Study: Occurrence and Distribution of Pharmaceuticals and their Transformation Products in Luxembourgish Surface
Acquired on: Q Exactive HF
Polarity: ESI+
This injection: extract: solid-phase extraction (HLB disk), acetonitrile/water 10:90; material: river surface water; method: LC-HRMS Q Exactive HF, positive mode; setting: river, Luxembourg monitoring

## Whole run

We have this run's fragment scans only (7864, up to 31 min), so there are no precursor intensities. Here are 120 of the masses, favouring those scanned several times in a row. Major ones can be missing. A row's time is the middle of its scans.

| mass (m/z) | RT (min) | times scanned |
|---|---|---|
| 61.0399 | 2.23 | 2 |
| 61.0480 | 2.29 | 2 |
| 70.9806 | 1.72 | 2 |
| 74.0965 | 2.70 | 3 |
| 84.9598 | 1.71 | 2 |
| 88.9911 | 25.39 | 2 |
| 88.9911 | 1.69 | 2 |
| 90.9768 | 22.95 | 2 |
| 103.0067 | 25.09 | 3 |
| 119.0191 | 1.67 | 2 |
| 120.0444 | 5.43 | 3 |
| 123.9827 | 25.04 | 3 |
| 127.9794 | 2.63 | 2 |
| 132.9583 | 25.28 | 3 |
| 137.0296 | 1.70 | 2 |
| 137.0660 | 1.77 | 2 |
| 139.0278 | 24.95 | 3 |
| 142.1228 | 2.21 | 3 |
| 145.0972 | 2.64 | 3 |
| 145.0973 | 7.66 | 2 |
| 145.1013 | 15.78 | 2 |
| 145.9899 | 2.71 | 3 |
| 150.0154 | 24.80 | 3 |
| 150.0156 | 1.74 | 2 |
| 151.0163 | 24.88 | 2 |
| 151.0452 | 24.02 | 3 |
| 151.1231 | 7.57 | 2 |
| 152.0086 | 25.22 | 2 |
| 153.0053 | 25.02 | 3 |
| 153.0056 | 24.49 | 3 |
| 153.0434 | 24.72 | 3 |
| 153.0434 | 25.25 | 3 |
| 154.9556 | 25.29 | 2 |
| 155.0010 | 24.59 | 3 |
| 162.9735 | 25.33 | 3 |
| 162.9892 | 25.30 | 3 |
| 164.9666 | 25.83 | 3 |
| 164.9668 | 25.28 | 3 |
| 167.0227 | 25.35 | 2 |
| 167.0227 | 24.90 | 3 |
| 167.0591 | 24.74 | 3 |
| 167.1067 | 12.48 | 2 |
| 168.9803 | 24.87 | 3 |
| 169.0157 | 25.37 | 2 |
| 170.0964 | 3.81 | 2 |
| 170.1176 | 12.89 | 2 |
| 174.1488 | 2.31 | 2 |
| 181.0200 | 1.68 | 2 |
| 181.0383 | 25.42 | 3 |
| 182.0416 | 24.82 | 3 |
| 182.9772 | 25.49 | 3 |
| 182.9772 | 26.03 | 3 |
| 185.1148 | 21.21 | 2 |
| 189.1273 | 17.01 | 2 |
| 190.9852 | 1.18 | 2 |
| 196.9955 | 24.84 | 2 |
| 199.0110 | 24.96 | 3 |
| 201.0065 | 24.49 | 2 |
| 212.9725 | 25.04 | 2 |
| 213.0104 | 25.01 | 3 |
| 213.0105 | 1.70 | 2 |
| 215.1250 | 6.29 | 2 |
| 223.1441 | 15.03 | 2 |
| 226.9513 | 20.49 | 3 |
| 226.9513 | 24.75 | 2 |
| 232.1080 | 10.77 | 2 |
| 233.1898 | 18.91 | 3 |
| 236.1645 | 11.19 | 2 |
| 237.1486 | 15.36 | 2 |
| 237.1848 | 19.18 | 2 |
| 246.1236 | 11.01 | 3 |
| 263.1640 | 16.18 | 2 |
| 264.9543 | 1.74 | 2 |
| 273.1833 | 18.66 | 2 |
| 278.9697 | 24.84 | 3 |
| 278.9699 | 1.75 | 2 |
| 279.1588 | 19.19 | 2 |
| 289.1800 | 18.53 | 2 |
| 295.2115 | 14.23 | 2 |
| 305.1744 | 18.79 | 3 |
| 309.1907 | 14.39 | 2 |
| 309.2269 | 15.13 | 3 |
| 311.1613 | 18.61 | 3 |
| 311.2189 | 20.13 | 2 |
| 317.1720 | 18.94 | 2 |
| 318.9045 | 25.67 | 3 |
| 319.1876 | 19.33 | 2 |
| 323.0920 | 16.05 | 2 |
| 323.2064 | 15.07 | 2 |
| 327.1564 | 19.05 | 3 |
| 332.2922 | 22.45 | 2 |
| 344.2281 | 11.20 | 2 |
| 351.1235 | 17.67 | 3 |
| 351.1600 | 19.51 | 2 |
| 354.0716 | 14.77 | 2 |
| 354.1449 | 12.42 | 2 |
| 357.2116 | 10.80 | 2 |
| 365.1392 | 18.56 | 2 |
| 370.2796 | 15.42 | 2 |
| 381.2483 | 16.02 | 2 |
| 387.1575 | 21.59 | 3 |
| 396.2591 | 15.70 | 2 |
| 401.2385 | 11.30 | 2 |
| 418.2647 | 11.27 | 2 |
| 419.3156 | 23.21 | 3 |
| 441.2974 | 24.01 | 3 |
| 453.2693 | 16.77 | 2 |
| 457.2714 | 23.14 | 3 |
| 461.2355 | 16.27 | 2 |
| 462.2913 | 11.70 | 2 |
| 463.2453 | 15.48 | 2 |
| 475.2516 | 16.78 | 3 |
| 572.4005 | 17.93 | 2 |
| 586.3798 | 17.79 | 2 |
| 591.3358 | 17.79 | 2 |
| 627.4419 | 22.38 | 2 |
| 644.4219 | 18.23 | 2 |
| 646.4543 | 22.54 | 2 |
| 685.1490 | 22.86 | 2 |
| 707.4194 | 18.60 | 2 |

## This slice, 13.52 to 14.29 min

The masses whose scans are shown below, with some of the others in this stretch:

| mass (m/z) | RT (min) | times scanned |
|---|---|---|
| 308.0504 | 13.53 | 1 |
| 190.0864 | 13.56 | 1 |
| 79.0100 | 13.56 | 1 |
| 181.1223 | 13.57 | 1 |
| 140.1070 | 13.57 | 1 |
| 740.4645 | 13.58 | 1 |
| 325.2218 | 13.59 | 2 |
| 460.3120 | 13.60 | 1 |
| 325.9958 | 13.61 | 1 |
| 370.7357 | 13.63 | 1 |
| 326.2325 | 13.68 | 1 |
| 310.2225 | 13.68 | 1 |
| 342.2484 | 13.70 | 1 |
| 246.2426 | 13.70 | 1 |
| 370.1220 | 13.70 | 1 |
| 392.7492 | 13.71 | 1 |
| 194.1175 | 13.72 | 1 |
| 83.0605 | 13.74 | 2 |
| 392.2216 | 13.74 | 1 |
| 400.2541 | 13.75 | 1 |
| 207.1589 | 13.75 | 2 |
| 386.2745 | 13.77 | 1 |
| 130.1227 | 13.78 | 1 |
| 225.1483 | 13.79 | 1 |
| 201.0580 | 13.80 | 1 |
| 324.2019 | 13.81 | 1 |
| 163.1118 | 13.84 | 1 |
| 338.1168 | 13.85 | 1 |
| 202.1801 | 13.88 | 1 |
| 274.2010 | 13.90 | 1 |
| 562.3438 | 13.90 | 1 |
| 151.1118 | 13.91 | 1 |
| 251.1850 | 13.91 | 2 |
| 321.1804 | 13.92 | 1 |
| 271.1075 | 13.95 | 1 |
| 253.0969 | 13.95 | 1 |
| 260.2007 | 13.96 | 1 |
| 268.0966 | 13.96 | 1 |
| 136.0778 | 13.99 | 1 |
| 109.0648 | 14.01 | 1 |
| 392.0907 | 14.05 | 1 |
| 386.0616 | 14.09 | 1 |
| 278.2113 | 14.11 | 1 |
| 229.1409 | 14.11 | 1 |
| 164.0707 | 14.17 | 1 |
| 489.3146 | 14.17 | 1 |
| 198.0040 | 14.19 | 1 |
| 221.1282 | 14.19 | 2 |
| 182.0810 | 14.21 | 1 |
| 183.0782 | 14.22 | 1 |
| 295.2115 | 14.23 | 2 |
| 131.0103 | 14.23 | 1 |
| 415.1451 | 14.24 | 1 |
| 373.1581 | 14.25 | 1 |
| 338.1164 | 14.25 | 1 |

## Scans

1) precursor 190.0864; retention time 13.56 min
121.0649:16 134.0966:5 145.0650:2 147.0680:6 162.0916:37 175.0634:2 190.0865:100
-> The ion is C11H12NO2+. (p = 1.00).
Peaks:
  121.0649: C8H9O+ loss of C3H3NO
  134.0966: C9H12N+ loss of C2O2
  145.0650: C10H9O+ loss of CH3NO
  147.0680: C9H9NO+•
  162.0916: C10H12NO+ loss of CO
  190.0865: precursor

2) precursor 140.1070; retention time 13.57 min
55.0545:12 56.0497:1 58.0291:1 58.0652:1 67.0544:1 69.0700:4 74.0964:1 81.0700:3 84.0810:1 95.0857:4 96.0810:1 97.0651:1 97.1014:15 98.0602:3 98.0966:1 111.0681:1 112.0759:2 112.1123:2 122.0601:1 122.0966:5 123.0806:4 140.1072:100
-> The ion is C8H14NO+. (p = 1.00).
Peaks:
  55.0545: C4H7+ loss of C4H7NO
  56.0497: C3H6N+ loss of C5H8O
  58.0291: C2H4NO+ loss of C6H10
  58.0652: C3H8N+ loss of C5H6O
  67.0544: C5H7+ loss of C3H7NO
  69.0700: C5H9+ loss of C3H5NO
  74.0964: C4H12N+ loss of C4H2O
  81.0700: C6H9+ loss of C2H5NO
  84.0810: C5H10N+ loss of C3H4O
  95.0857: C7H11+ loss of CH3NO
  96.0810: C6H10N+ loss of C2H4O
  97.0651: C6H9O+ loss of C2H5N
  97.1014: C7H13+ loss of HNCO
  98.0602: C5H8NO+ loss of C3H6
  98.0966: C6H12N+ loss of C2H2O
  112.0759: C6H10NO+ loss of C2H4
  112.1123: C7H14N+ loss of CO
  122.0966: C8H12N+ loss of H2O
  123.0806: C8H11O+ loss of NH3
  140.1072: precursor

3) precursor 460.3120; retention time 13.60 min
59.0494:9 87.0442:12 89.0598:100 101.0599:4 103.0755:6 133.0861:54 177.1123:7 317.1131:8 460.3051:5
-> Likely formula C20H42O10 ([M+NH4]+, ion C20H46NO10+). (p = 0.98). Likely class: Organooxygen compounds.
Possible structures for C20H42O10 [M+NH4]+ (probability):
  CC(O)COC(C)COCCOCCOCCOCCOCCOCCOCCO (in silico): 0.09
  CC(CO)OCC(C)OCCOCCOCCOCCOCCOCCOCCO (in silico): 0.06
  none of these: 0.85
Peaks:
  59.0494: C3H7O+
  87.0442: C4H7O2+
  89.0598: C4H9O2+
  101.0599: C5H9O2+
  103.0755: C5H11O2+
  133.0861: C6H13O3+
  177.1123: C8H17O4+

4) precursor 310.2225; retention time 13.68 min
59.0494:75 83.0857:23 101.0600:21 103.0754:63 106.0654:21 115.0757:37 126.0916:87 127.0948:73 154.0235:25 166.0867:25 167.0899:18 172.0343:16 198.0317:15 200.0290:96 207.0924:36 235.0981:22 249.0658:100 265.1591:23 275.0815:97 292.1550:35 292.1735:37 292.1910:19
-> The ion is C14H32NO6+. This scan alone may not settle the call.

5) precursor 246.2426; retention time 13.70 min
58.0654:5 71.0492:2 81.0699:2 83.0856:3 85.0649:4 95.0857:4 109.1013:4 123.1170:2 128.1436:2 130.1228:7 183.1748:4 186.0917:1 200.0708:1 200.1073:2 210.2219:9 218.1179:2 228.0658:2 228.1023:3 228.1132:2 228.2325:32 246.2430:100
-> Likely formula C14H31NO2 ([M+H]+, ion C14H32NO2+). (p = 0.91).
Peaks:
  58.0654: C3H8N+
  71.0492: C4H7O+
  81.0699: C6H9+
  83.0856: C6H11+
  85.0649: C5H9O+
  95.0857: C7H11+
  109.1013: C8H13+
  123.1170: C9H15+
  128.1436: C8H18N+
  130.1228: C7H16NO+
  183.1748: C12H23O+
  210.2219: C14H28N+ loss of 2 H2O
  228.2325: C14H30NO+ loss of H2O
  246.2430: precursor

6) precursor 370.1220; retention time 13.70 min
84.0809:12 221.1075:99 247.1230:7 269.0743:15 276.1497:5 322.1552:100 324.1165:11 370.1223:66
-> Likely formula C19H19N3O3S ([M+H]+, ion C19H20N3O3S+). (p = 0.97).
Possible structures for C19H19N3O3S [M+H]+ (probability):
  O=C(O)CN1CCN(C2=Nc3ccccc3S(=O)c3ccccc32)CC1 (in silico): 0.22
  none of these: 0.78
Peaks:
  84.0809: C5H10N+
  221.1075: C15H13N2+
  247.1230: C17H15N2+
  269.0743: C15H13N2OS+
  276.1497: C18H18N3+ loss of CH2O3S
  322.1552: C19H20N3O2+ loss of OS
  324.1165: C18H18N3OS+ loss of CH2O2
  370.1223: precursor

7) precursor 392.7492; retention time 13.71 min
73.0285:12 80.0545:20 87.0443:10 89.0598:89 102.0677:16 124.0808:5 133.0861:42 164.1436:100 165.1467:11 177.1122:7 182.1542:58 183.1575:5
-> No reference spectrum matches. No confident formula. By mass alone: 164.1436 C11H18N+, 133.0861 C6H13O3+, 89.0598 C4H9O2+, 87.0443 C4H7O2+, 73.0285 C3H5O2+. Possible markers: 133.0861 (polyethylene glycol unit), 89.0598 (polyethylene glycol unit).

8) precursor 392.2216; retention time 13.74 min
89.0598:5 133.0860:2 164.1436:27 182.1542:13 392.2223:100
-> The ion is C25H30NO3+. (p = 1.00).
Peaks:
  164.1436: C11H18N+
  182.1542: C11H20NO+
  392.2223: precursor

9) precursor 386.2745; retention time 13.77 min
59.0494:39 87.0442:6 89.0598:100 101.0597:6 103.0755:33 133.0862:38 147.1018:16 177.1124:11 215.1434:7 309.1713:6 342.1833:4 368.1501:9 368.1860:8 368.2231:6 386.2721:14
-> Likely formula C17H36O8 ([M+NH4]+, ion C17H40NO8+). (p = 0.96). Likely class: Organooxygen compounds.
Peaks:
  59.0494: C3H7O+
  87.0442: C4H7O2+
  89.0598: C4H9O2+
  101.0597: C5H9O2+
  103.0755: C5H11O2+
  133.0862: C6H13O3+
  147.1018: C7H15O3+
  177.1124: C8H17O4+
  386.2721: precursor

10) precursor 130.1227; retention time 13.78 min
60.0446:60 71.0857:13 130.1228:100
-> The ion is C7H16NO+. (p = 1.00).
Peaks:
  60.0446: C2H6NO+ loss of C5H10
  71.0857: C5H11+ loss of C2H5NO
  130.1228: precursor

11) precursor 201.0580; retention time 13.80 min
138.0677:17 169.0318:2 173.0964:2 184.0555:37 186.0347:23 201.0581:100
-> Likely formula C9H12O3S ([M+H]+, ion C9H13O3S+). (p = 0.97).
Peaks:
  138.0677: C8H10O2+•
  169.0318: C8H9O2S+ loss of CH4O
  184.0555: C9H12O2S+•
  186.0347: C8H10O3S+•
  201.0581: precursor

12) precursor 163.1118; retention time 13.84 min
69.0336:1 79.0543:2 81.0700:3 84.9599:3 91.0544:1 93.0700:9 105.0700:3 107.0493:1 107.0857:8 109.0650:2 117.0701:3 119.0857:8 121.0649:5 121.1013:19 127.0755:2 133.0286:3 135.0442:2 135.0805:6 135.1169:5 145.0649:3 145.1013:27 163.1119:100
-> The ion is C11H15O+. (p = 1.00).
Peaks:
  69.0336: C4H5O+ loss of C7H10
  79.0543: C6H7+ loss of C5H8O
  81.0700: C6H9+ loss of C5H6O
  91.0544: C7H7+ loss of C4H8O
  93.0700: C7H9+ loss of C4H6O
  105.0700: C8H9+ loss of C3H6O
  107.0493: C7H7O+ loss of C4H8
  107.0857: C8H11+ loss of C3H4O
  109.0650: C7H9O+ loss of C4H6
  117.0701: C9H9+ loss of C2H6O
  119.0857: C9H11+ loss of C2H4O
  121.0649: C8H9O+ loss of C3H6
  121.1013: C9H13+ loss of C2H2O
  135.0805: C9H11O+ loss of C2H4
  135.1169: C10H15+ loss of CO
  145.1013: C11H13+ loss of H2O
  163.1119: precursor

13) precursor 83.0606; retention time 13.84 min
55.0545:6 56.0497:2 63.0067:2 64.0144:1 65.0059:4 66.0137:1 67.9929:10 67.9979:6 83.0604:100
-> Likely formula C4H6N2 ([M+H]+, ion C4H7N2+).

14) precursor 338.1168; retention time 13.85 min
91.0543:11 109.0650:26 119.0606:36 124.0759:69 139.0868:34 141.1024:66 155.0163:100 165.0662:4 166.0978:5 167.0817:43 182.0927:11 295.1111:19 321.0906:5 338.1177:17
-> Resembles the [M+H]+ spectrum of Gliclazide (Cc1ccc(S(=O)(=O)NC(=O)NN2CC3CCCC3C2)cc1, m/z 324.1376); the precursor differs by +O -H2. That gives C15H19N3O4S ([M+H]+). Reads as CH2 oxidized to a carbonyl. Treat the relationship as a lead only.
Peaks:
  91.0543: C7H7+
  109.0650: C7H9O+
  119.0606: C7H7N2+
  124.0759: C7H10NO+
  139.0868: C7H11N2O+
  141.1024: C7H13N2O+
  155.0163: C7H7O2S+
  165.0662: C8H9N2O2+
  166.0978: C8H12N3O+
  167.0817: C8H11N2O2+
  182.0927: C8H12N3O2+
  338.1177: precursor

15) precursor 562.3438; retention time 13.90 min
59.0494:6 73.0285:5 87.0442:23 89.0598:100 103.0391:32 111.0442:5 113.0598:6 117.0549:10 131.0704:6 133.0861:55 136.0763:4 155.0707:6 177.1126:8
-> Likely formula C24H48O13 ([M+NH4]+, ion C24H52NO13+). (p = 0.90).
Possible structures for C24H48O13 [M+NH4]+ (probability):
  COC(=O)CCOCCOCCOCCOCCOCCOCCOCCOCCOCCOCCO: 0.40
  O=C(O)CCCOCCOCCOCCOCCOCCOCCOCCOCCOCCOCCO (in silico): 0.04
  none of these: 0.56
Peaks:
  59.0494: C3H7O+
  73.0285: C3H5O2+
  87.0442: C4H7O2+
  89.0598: C4H9O2+
  103.0391: C4H7O3+
  111.0442: C6H7O2+
  113.0598: C6H9O2+
  117.0549: C5H9O3+
  131.0704: C6H11O3+
  133.0861: C6H13O3+
  155.0707: C8H11O3+
  177.1126: C8H17O4+

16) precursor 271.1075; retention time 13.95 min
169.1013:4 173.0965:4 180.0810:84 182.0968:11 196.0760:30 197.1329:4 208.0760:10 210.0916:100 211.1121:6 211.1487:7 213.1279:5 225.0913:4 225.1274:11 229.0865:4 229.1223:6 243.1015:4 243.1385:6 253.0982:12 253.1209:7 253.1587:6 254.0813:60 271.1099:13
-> Likely formula C15H14N2O3 ([M+H]+, ion C15H15N2O3+). (p = 0.89).
Possible structures for C15H14N2O3 [M+H]+ (probability):
  10,11-Dihydro-10,11-dihydroxycarbamazepine, NC(=O)N1c2ccccc2C(O)C(O)c2ccccc21: 0.37
  none of these: 0.63
Peaks:
  169.1013: C13H13+
  173.0965: C12H13O+ loss of C3H2N2O2
  180.0810: C13H10N+ loss of C2H5NO3
  182.0968: C13H12N+ loss of C2H3NO3
  196.0760: C13H10NO+ loss of C2H5NO2
  208.0760: C14H10NO+ loss of CH5NO2
  210.0916: C14H12NO+ loss of CH3NO2
  229.0865: C14H13O3+ loss of CH2N2
  253.0982: C15H13N2O2+ loss of H2O
  254.0813: C15H12NO3+ loss of NH3
  271.1099: precursor

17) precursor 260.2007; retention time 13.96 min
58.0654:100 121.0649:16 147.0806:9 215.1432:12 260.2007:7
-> [M+H-H2O]+ of Venlafaxine (C17H27NO2); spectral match. COc1ccc(C(CN(C)C)C2(O)CCCCC2)cc1.
Peaks:
  58.0654: C3H8N+ dimethyliminium
  121.0649: C8H9O+
  147.0806: C10H11O+
  215.1432: C15H19O+ loss of C2H7N
  260.2007: precursor

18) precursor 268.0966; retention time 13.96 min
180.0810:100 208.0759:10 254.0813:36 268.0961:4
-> The ion is C16H14NO3+. (p = 0.98).
Peaks:
  180.0810: C13H10N+ loss of C3H4O3
  208.0759: C14H10NO+ loss of C2H4O2
  254.0813: C15H12NO3+ loss of CH2
  268.0961: precursor

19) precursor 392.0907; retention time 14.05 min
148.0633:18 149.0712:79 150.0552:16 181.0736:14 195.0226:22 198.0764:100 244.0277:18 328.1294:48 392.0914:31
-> Likely formula C17H17N3O6S ([M+H]+, ion C17H18N3O6S+). (p = 0.92). Likely class: Benzimidazoles.
Possible structures for C17H17N3O6S [M+H]+ (probability):
  COc1ccc2nc(S(=O)(=O)Cc3ncc(C(=O)O)c(OC)c3C)[nH]c2c1 (in silico): 0.17
  none of these: 0.83
Peaks:
  148.0633: C8H8N2O+•
  149.0712: C8H9N2O+
  150.0552: C8H8NO2+
  181.0736: C9H11NO3+•
  198.0764: C9H12NO4+
  244.0277: C9H10NO5S+
  328.1294: C17H18N3O4+ loss of O2S
  392.0914: precursor

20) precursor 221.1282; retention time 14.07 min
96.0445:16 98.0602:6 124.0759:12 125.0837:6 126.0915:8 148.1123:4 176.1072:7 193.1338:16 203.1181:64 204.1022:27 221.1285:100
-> Likely formula C12H16N2O2 ([M+H]+, ion C12H17N2O2+). (p = 0.87).
Peaks:
  96.0445: C5H6NO+
  98.0602: C5H8NO+
  124.0759: C7H10NO+ loss of C5H7NO
  126.0915: C7H12NO+ loss of C5H5NO
  148.1123: C10H14N+ loss of C2H3NO2
  176.1072: C11H14NO+ loss of CH3NO
  193.1338: C11H17N2O+ loss of CO
  203.1181: C12H15N2O+ loss of H2O
  204.1022: C12H14NO2+ loss of NH3
  221.1285: precursor

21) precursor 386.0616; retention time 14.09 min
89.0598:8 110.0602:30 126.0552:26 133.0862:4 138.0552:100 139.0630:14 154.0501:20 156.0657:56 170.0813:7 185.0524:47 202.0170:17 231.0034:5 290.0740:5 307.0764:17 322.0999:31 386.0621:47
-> Likely formula C15H13F2N3O5S ([M+H]+, ion C15H14F2N3O5S+). (p = 0.94). Likely class: Benzimidazoles.
Possible structures for C15H13F2N3O5S [M+H]+ (probability):
  COc1c(CS(=O)(=O)c2nc3ccc(OC(F)F)cc3[nH]2)[nH]ccc1=O (in silico): 0.18
  none of these: 0.82
Peaks:
  89.0598: C4H9O2+
  110.0602: C6H8NO+
  126.0552: C6H8NO2+
  138.0552: C7H8NO2+
  139.0630: C7H9NO2+•
  185.0524: C8H7F2N2O+
  202.0170: C7H8NO4S+
  290.0740: C14H10F2N3O2+ loss of CH4O3S
  307.0764: C14H11F2N3O3+•
  322.0999: C15H14F2N3O3+ loss of O2S
  386.0621: precursor

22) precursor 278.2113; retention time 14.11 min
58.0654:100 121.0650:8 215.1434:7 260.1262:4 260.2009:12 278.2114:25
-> [M+H]+, C17H27NO2, COc1ccc(C(CN(C)C)C2(O)CCCCC2)cc1, Venlafaxine [level 2] The isomer Zenidolol (Cc1ccc(OCC(O)C(C)NC(C)C)c2c1CCC2) fits about as well.
Peaks:
  58.0654: C3H8N+
  121.0650: C8H9O+
  215.1434: C15H19O+
  260.2009: C17H26NO+ loss of H2O
  278.2114: precursor

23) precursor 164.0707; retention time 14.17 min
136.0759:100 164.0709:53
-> The ion is C9H10NO2+. (p = 1.00).
Possible structures for C9H11NO3 [M+H-H2O]+ (probability):
  Tyrosine, NC(Cc1ccc(O)cc1)C(=O)O: 0.30
  none of these: 0.70
Peaks:
  136.0759: C8H10NO+ loss of CO
  164.0709: precursor

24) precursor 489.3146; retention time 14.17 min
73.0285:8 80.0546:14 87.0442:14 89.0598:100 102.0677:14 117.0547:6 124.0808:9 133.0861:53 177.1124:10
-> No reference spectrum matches. No confident formula. By mass alone: 133.0861 C6H13O3+, 117.0547 C5H9O3+, 89.0598 C4H9O2+, 87.0442 C4H7O2+, 73.0285 C3H5O2+. Possible markers: 133.0861 (polyethylene glycol unit), 89.0598 (polyethylene glycol unit).

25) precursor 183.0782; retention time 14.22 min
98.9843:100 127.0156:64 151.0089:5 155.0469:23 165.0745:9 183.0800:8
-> Best structure, with high confidence: Triethyl phosphate, CCOP(=O)(OCC)OCC (C6H15O4P, [M+H]+). (p = 0.97).
Possible structures for C6H15O4P [M+H]+ (probability):
  Triethyl phosphate, CCOP(=O)(OCC)OCC: 0.97
  none of these: 0.03
Peaks:
  98.9843: H4O4P+ loss of C6H12
  127.0156: C2H8O4P+ loss of C4H8
  155.0469: C4H12O4P+ loss of C2H4
  183.0800: precursor

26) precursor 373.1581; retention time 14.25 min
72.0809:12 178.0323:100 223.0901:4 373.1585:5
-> Best structure, with high confidence: Desacetyldiltiazem, COc1ccc(C2Sc3ccccc3N(CCN(C)C)C(=O)C2O)cc1 (C20H24N2O3S, [M+H]+). (p = 0.99).
Possible structures for C20H24N2O3S [M+H]+ (probability):
  Desacetyldiltiazem, COc1ccc(C2Sc3ccccc3N(CCN(C)C)C(=O)C2O)cc1: 0.99
  none of these: 0.01
Peaks:
  72.0809: C4H10N+
  178.0323: C9H8NOS+
  223.0901: C11H15N2OS+
  373.1585: precursor

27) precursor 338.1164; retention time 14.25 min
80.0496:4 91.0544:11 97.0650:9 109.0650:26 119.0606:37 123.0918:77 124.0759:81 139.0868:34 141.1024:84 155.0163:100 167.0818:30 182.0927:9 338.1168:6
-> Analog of Gliclazide (Cc1ccc(S(=O)(=O)NC(=O)NN2CC3CCCC3C2)cc1); mass difference +13.9793, +O -H2. That gives C15H19N3O4S ([M+H]+). Treat the relationship as a lead only.
Peaks:
  91.0544: C7H7+
  97.0650: C6H9O+
  109.0650: C7H9O+
  119.0606: C7H7N2+
  124.0759: C7H10NO+
  139.0868: C7H11N2O+
  141.1024: C7H13N2O+
  155.0163: C7H7O2S+
  167.0818: C8H11N2O2+
  182.0927: C8H12N3O2+
  338.1168: precursor

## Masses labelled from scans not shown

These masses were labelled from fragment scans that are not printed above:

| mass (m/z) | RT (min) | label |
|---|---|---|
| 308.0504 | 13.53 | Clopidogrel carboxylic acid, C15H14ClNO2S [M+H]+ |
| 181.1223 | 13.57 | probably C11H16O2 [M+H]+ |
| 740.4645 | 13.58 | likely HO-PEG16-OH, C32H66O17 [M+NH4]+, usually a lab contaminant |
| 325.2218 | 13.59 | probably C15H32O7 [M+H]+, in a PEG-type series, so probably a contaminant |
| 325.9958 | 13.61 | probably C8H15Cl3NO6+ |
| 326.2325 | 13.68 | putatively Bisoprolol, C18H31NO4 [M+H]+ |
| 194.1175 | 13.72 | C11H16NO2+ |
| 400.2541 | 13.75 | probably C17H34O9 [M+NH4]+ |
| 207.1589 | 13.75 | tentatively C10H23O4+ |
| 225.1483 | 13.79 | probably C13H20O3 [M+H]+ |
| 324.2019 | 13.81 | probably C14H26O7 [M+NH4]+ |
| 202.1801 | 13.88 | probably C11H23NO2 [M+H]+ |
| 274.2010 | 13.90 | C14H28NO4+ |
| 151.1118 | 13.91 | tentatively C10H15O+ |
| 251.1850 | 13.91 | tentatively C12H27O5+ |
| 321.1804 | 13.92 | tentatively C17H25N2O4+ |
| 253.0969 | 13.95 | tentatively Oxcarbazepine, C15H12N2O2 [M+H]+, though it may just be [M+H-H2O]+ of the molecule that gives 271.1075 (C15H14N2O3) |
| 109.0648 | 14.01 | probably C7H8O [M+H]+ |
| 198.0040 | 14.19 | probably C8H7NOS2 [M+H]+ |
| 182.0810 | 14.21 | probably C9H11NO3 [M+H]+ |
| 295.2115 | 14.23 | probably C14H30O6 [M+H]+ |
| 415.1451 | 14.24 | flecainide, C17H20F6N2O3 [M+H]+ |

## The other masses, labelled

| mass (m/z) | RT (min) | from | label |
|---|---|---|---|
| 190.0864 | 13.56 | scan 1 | C11H12NO2+ |
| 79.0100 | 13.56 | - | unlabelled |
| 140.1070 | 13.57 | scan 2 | C8H14NO+ |
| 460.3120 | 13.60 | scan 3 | probably C20H42O10 [M+NH4]+ |
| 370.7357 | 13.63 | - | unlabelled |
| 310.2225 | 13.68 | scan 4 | probably C14H32NO6+ |
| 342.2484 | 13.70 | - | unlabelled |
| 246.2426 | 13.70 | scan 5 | probably C14H31NO2 [M+H]+ |
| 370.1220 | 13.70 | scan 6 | probably C19H19N3O3S [M+H]+ |
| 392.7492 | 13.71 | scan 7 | unlabelled |
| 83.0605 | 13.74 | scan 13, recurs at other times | probably C4H6N2 [M+H]+ (perhaps background, or a peak's tail) |
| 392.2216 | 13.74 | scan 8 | C25H30NO3+ |
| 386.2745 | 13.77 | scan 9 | probably C17H36O8 [M+NH4]+ |
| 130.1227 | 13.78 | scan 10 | C7H16NO+ |
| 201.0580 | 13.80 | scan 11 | probably C9H12O3S [M+H]+ |
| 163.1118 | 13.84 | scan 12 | C11H15O+ |
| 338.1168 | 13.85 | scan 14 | probably C15H19N3O4S [M+H]+ |
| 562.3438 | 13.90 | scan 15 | probably C24H48O13 [M+NH4]+, in a PEG-type series, so probably a contaminant |
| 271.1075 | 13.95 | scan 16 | probably C15H14N2O3 [M+H]+ |
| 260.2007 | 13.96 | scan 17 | putatively Venlafaxine, C17H27NO2 [M+H-H2O]+ |
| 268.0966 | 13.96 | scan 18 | C16H14NO3+ |
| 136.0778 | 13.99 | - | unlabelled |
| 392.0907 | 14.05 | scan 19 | probably C17H17N3O6S [M+H]+ |
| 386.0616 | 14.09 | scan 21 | probably C15H13F2N3O5S [M+H]+ |
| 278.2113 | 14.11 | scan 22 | putatively Venlafaxine or an isomer, C17H27NO2 [M+H]+ |
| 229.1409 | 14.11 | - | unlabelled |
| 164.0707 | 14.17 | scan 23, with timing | probably [M+H-H2O]+ of the molecule that gives 182.0810 (C9H11NO3) |
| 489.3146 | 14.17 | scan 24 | unlabelled |
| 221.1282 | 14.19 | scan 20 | probably C12H16N2O2 [M+H]+ |
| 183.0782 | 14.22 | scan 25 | Triethyl phosphate, C6H15O4P [M+H]+, usually a lab contaminant |
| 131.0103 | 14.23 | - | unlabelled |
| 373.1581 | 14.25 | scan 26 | Desacetyldiltiazem, C20H24N2O3S [M+H]+ |
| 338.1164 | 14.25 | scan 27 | probably C15H19N3O4S [M+H]+ |

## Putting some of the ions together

- At 14.21 min, 2 masses probably come from one molecule, C9H11NO3: 182.0810 [M+H]+ and 164.0707 [M+H-H2O]+.